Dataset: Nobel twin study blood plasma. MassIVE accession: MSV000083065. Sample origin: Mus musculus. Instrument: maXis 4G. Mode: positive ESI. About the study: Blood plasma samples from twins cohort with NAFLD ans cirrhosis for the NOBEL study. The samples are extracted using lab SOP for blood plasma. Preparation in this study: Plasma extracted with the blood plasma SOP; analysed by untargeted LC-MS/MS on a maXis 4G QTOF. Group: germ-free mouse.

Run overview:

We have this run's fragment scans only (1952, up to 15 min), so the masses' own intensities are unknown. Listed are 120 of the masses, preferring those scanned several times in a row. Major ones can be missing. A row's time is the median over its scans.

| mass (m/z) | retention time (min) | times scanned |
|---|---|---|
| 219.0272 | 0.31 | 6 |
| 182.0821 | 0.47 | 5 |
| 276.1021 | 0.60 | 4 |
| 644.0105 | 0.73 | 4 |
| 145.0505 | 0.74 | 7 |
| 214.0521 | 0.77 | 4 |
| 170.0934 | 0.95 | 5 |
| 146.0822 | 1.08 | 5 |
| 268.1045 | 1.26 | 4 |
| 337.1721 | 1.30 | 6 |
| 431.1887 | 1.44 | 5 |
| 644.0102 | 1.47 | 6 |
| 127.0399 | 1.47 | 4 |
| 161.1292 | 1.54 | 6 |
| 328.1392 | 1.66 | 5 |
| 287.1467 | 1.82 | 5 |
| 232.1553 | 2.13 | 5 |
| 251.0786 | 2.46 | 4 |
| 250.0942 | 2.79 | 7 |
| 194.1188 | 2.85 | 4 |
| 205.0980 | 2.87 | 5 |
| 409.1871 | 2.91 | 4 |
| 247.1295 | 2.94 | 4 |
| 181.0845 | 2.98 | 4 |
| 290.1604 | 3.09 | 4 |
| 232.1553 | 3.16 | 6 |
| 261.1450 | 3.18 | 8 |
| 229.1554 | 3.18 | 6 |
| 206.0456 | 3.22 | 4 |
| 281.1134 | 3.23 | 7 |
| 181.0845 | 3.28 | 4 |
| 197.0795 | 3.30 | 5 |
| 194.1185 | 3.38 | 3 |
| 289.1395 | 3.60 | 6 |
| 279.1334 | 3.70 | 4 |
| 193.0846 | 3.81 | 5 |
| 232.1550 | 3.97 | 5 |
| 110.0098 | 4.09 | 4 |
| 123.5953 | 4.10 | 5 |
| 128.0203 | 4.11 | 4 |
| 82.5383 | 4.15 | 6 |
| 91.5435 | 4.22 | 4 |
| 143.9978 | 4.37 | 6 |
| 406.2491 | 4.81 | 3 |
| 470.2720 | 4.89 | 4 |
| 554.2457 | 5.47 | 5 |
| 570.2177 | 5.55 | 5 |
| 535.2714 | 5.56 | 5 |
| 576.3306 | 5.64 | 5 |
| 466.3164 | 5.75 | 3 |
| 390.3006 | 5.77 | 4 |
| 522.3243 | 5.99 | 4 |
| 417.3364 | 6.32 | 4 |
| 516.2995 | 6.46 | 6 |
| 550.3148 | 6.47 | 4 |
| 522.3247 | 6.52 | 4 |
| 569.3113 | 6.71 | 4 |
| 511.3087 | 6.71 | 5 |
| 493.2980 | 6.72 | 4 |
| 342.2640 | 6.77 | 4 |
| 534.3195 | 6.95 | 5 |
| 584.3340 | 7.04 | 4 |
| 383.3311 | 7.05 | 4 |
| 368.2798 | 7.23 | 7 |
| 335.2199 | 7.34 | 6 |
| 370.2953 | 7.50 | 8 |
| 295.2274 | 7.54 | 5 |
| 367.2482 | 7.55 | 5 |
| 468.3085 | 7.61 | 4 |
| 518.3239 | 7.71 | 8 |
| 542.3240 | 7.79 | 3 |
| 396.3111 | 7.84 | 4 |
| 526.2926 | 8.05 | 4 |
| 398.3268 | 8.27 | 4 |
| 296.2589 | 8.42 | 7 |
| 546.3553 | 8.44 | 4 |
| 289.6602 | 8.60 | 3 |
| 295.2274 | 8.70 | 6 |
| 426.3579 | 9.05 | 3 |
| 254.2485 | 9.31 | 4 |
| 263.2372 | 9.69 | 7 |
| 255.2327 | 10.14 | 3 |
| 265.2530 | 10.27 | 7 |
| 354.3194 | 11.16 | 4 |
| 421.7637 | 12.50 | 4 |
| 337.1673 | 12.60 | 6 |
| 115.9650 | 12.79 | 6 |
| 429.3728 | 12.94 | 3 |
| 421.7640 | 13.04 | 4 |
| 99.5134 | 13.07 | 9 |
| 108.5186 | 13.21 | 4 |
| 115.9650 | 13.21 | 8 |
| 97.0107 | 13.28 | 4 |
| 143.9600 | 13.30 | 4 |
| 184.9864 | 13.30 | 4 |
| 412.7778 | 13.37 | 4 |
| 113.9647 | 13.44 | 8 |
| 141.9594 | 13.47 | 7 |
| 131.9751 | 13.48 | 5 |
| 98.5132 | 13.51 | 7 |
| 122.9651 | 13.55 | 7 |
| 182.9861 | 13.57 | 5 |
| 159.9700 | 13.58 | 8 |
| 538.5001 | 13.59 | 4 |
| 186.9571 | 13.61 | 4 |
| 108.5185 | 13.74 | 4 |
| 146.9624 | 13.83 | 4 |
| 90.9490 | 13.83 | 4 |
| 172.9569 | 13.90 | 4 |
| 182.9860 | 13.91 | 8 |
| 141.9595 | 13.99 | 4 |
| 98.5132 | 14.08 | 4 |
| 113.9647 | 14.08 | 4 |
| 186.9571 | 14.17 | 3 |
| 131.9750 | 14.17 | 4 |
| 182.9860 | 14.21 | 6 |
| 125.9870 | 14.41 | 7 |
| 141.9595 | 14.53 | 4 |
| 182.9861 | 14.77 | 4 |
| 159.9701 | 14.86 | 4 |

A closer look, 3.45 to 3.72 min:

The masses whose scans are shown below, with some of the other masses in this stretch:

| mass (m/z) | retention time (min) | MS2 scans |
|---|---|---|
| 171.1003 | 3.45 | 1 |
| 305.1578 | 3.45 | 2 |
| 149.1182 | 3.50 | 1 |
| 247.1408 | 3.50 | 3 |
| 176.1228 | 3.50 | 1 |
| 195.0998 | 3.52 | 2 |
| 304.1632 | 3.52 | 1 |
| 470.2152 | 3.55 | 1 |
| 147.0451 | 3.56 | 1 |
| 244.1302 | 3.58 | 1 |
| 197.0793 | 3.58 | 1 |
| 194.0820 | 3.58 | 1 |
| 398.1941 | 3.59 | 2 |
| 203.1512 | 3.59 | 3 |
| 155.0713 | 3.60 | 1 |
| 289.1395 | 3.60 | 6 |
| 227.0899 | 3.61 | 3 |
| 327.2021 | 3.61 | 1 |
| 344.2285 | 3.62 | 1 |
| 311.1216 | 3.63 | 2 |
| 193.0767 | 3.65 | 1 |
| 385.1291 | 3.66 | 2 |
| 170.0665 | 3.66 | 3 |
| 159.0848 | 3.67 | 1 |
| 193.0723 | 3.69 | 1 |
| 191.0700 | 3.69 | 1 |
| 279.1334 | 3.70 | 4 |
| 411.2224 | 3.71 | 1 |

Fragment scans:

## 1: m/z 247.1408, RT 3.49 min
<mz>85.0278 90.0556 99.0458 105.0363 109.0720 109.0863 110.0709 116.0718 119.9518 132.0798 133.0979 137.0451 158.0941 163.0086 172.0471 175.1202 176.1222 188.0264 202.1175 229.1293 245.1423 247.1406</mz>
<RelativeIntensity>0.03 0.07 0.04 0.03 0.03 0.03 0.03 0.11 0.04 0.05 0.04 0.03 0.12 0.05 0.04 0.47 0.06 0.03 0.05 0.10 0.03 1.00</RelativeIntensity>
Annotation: Best ion formula, uncertain: C9H19N4O4+. Class: Carboxylic acids and derivatives.
Assigned peaks:
- m/z 90.0556 C3H8NO2+
- m/z 116.0718 C5H10NO2+
- m/z 133.0979 C5H13N2O2+
- m/z 158.0941 C6H12N3O2+ (C3H7NO2 lost)
- m/z 175.1202 C6H15N4O2+ (C3H4O2 lost)
- m/z 247.1406 C9H19N4O4+ precursor

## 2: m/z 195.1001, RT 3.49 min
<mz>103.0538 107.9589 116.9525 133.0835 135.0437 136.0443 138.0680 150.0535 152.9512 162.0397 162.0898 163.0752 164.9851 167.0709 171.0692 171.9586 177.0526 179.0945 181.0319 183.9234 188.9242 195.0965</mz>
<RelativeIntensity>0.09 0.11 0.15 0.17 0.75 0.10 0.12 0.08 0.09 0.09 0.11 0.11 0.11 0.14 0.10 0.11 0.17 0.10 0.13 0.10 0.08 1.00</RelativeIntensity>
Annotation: Losses from the precursor: C2H4 to 167.0709, CH4O to 163.0752. No confident formula. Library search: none.

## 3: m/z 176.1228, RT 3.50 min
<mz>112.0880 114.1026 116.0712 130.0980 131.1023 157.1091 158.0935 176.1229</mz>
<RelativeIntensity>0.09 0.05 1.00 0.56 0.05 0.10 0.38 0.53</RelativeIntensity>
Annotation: No confident formula. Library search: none.

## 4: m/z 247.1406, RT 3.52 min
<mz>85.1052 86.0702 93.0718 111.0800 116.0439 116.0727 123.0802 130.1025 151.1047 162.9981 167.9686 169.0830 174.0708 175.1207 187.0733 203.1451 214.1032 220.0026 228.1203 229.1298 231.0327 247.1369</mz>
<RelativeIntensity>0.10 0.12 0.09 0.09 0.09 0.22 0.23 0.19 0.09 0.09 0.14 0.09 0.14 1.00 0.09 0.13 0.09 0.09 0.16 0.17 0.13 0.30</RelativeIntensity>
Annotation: Formula candidates: C9H19N4O4+, score 0.11. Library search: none.

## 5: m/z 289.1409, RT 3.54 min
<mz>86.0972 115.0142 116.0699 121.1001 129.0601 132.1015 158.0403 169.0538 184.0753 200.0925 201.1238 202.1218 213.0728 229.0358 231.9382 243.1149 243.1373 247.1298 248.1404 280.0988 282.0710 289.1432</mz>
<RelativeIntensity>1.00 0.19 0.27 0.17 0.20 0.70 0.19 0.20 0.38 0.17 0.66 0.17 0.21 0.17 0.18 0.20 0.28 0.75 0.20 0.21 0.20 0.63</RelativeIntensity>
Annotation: Losses from the precursor: CH2O2 to 243.1373. Fragments with one fitting formula: 86.0972 C5H12N+. No confident formula. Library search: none.

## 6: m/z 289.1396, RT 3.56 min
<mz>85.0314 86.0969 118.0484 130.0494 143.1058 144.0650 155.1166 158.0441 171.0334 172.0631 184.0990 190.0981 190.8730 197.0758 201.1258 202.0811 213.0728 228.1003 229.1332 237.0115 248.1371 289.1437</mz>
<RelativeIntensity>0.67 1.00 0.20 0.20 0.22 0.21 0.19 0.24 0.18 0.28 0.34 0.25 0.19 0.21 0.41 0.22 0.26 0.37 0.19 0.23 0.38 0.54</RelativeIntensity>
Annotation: Fragments with one fitting formula: 86.0969 C5H12N+. Possible markers: 86.0969 (leucine or isoleucine immonium). No confident formula. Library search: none.

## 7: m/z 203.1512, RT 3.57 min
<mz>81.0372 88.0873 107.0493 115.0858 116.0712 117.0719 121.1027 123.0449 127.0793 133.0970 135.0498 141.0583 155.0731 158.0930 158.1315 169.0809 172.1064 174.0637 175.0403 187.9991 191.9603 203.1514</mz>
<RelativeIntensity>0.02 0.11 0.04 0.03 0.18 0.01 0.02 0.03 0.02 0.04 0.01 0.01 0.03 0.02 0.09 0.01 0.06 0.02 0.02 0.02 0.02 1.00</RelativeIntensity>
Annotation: Best ion formula, uncertain: C8H19N4O2+.

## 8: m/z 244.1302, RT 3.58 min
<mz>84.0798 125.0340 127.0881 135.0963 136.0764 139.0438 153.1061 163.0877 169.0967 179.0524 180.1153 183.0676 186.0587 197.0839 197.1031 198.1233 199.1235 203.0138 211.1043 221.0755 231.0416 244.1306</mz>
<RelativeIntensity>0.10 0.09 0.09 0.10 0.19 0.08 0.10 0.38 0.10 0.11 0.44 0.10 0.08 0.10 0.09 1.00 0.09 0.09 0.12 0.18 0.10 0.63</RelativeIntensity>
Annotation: Losses from the precursor: CH2O2 + H2O to 180.1153. Fragments with one fitting formula: 127.0881 C6H11N2O+. No confident formula. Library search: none.

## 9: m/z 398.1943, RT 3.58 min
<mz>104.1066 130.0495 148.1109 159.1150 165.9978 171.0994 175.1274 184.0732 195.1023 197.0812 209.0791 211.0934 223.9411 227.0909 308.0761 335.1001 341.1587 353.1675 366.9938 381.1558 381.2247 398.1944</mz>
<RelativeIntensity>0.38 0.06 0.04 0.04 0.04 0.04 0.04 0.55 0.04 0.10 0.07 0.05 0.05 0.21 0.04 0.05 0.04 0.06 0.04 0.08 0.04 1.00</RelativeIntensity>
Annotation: Ion formula C16H33NO8P+; adduct and structure open. This scan alone may not settle the call.

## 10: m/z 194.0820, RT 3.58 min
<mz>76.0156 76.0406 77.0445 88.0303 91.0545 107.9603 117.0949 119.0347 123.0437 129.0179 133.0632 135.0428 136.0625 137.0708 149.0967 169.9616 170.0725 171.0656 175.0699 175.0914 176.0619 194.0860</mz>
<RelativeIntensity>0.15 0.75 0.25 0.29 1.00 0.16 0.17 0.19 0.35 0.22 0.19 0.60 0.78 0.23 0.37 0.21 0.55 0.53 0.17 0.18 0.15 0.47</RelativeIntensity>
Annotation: Ion formula C10H12NO3+; adduct and structure open. This scan alone may not settle the call.

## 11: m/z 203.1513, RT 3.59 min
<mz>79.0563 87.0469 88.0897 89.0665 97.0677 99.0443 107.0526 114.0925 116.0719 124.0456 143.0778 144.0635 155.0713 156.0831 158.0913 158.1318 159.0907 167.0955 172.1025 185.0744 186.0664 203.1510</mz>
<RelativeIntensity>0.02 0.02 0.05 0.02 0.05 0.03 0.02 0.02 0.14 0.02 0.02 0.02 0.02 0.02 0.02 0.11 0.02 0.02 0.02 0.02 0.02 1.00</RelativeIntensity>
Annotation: Best ion formula, uncertain: C8H19N4O2+. This scan alone may not settle the call.

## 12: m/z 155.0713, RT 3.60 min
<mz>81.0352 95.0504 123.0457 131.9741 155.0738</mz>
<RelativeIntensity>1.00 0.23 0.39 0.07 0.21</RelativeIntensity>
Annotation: Losses from the precursor: CH4O to 123.0457, C2H4O2 to 95.0504. Fragments with one fitting formula: 123.0457 C7H7O2+, 95.0504 C6H7O+. No confident formula. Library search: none.

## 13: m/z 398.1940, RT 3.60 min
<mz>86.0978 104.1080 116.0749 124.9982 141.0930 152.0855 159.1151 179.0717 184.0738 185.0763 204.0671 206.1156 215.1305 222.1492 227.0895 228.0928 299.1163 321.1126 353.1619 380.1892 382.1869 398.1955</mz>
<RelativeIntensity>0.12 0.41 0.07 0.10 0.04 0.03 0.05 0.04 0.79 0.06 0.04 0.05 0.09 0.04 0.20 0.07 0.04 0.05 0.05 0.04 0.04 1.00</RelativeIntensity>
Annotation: Best ion formula, uncertain: C16H33NO8P+. Class: Glycerophospholipids.
Assigned peaks:
- m/z 86.0978 C5H12N+
- m/z 104.1080 C5H14NO+
- m/z 179.0717 C10H11O3+
- m/z 184.0738 C5H15NO4P+
- m/z 204.0671 C11H10NO3+
- m/z 321.1126 C13H22O7P+
- m/z 398.1955 C16H33NO8P+ precursor

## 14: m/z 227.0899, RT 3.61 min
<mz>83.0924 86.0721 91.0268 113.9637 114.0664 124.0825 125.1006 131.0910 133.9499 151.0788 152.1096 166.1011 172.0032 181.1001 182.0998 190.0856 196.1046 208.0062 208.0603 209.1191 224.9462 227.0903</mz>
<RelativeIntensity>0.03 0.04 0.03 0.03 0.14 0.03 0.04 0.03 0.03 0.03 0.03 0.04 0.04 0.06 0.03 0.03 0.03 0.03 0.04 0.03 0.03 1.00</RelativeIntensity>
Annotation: Losses from the precursor: C2H8NO4P to 86.0721. Fragments with one fitting formula: 114.0664 C4H8N3O+. No confident formula. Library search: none.

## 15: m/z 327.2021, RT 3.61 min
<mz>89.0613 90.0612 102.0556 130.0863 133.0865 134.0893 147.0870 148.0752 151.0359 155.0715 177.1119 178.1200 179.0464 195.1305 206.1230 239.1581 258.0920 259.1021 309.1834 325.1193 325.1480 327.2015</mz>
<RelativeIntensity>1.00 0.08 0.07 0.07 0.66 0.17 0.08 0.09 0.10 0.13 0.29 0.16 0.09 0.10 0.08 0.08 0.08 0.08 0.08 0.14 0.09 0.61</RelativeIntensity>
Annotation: Fragments with one fitting formula: 102.0556 C4H8NO2+. No confident formula. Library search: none.

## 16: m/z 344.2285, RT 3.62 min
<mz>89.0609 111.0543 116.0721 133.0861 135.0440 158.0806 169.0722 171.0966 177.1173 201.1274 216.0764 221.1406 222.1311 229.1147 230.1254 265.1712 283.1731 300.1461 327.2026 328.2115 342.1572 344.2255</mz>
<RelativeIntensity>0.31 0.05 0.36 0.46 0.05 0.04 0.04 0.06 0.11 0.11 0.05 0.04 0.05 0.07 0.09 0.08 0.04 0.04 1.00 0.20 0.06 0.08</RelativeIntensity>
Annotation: Best ion formula, uncertain: C14H34NO8+.
Assigned peaks:
- m/z 89.0609 C4H9O2+
- m/z 133.0861 C6H13O3+
- m/z 169.0722 C5H13O6+
- m/z 327.2026 C14H31O8+ (NH3 lost)

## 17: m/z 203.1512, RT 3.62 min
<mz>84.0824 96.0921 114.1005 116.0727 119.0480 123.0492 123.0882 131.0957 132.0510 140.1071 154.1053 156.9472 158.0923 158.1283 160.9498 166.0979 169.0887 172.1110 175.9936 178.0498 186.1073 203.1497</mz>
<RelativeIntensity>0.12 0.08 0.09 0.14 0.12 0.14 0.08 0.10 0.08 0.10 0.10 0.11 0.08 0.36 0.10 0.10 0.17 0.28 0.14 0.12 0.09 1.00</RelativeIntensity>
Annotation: Losses from the precursor: CH5N to 172.1110. No confident formula. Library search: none.

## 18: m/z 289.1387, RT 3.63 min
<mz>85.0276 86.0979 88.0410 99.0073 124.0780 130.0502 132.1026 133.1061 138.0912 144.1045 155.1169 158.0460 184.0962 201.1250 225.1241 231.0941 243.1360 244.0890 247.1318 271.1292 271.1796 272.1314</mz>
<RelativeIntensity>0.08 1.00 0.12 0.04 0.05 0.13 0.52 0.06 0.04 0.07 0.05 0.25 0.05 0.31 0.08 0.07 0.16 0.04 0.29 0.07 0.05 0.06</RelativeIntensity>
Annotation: Ion formula C12H21N2O6+; adduct and structure open. This scan alone may not settle the call.
Assigned peaks:
- m/z 86.0979 C5H12N+
- m/z 130.0502 C5H8NO3+
- m/z 132.1026 C6H14NO2+
- m/z 158.0460 C6H8NO4+
- m/z 201.1250 C9H17N2O3+ (C3H4O3 lost)
- m/z 225.1241 C11H17N2O3+ (CH2O2 + H2O lost)
- m/z 243.1360 C11H19N2O4+ (CH2O2 lost)
- m/z 247.1318 C10H19N2O5+ (C2H2O lost)

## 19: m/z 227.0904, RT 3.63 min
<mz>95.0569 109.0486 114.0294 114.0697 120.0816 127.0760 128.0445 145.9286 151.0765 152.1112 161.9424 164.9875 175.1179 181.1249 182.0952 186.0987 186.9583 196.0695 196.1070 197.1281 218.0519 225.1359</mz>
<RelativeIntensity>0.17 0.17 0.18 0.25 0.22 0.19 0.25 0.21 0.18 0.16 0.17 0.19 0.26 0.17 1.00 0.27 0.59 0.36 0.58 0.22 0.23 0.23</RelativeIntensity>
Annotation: Fragments with one fitting formula: 120.0816 C8H10N+. Possible markers: 120.0816 (phenylalanine immonium). No confident formula. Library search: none.

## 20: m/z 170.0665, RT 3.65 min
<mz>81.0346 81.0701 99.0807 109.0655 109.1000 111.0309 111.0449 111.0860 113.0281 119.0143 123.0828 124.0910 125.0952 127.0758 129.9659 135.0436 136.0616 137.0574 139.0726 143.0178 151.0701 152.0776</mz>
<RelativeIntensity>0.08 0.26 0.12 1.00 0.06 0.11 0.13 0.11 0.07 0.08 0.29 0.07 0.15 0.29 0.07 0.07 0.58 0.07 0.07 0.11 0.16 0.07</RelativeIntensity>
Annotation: Fragments with one fitting formula: 81.0346 C5H5O+. No confident formula. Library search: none.

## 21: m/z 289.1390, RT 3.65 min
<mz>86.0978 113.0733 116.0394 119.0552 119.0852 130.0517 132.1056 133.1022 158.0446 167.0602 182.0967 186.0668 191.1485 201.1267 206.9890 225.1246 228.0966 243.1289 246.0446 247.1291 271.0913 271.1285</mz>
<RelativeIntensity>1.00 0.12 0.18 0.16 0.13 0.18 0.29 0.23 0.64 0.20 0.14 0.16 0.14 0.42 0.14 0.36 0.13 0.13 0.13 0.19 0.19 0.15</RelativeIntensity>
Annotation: Ion formula C12H21N2O6+; adduct and structure open.

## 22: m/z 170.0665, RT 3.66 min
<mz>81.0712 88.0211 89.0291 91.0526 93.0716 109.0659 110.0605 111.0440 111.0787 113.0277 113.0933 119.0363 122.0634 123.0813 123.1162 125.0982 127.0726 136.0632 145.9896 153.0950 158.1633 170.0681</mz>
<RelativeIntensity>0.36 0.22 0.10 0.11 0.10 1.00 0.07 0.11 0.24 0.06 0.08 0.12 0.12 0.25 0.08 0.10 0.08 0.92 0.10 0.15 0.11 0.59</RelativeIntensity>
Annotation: Losses from the precursor: CH4S to 122.0634. Fragments with one fitting formula: 109.0659 C7H9O+, 81.0712 C6H9+. No confident formula. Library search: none.

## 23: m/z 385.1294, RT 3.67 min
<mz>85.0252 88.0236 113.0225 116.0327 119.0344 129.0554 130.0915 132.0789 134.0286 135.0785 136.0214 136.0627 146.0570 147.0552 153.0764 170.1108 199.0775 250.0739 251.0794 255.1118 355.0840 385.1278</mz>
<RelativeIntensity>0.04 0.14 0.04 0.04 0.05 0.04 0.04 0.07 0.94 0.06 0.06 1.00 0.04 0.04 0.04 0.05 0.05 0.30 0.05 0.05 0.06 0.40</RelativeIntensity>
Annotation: Likely S-adenosylhomocysteine, Nc1ncnc2c1ncn2C1OC(CSCCC(N)C(=O)O)C(O)C1O (C14H20N6O5S, [M+H]+). Class: 5'-deoxyribonucleosides.
Candidates for C14H20N6O5S [M+H]+, with the chance of each:
- S-adenosylhomocysteine, Nc1ncnc2c1ncn2C1OC(CSCCC(N)C(=O)O)C(O)C1O 0.86
- not listed 0.14
Assigned peaks:
- m/z 119.0344 C4H7O4+
- m/z 129.0554 C6H9O3+
- m/z 134.0286 C4H8NO2S+ from *SCCC(N)C(=O)O
- m/z 136.0627 C5H6N5+ protonated adenine
- m/z 355.0840 C12H15N6O5S+ (C2H6 lost)
- m/z 385.1278 C14H21N6O5S+ precursor

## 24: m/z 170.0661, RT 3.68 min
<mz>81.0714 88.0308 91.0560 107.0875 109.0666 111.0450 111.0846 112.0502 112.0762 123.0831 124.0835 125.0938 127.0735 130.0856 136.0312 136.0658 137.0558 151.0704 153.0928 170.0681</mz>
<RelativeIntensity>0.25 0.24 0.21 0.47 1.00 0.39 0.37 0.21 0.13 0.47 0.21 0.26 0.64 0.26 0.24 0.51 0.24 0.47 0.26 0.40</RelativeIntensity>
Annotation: No confident formula. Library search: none.

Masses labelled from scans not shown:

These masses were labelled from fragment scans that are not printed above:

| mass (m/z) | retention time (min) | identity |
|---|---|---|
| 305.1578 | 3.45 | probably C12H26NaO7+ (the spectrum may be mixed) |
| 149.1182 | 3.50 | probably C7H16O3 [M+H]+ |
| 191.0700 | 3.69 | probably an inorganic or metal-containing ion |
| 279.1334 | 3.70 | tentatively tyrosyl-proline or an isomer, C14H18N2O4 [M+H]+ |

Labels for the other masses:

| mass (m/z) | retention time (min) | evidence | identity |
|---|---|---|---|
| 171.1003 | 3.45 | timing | probably [M+Na]+ of the molecule that gives 149.1182 (C7H16O3) |
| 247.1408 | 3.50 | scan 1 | tentatively C9H19N4O4+ |
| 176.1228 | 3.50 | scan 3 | not assigned |
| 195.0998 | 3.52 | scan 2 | not assigned |
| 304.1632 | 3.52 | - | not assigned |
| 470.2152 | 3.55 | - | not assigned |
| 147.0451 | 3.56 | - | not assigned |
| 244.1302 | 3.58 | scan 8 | not assigned |
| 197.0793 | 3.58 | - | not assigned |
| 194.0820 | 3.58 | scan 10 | probably C10H12NO3+ |
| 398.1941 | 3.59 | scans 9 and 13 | probably C16H33NO8P+ |
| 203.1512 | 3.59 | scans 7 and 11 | tentatively C8H19N4O2+ |
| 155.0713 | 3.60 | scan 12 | not assigned |
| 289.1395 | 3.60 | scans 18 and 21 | probably C12H21N2O6+ |
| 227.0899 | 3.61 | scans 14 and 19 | not assigned |
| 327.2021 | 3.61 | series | likely an ethoxylated polymer, one of a series with steps of C2H4O |
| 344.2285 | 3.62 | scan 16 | tentatively C14H34NO8+ |
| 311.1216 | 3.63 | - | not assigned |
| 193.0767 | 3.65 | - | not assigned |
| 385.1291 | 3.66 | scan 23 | likely S-adenosylhomocysteine, C14H20N6O5S [M+H]+ |
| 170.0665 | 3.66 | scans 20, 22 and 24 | not assigned |
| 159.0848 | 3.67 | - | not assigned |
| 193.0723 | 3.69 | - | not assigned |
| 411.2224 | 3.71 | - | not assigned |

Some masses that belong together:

- At 3.50 min, 2 masses probably come from one molecule, C7H16O3: 149.1182 [M+H]+ and 171.1003 [M+Na]+.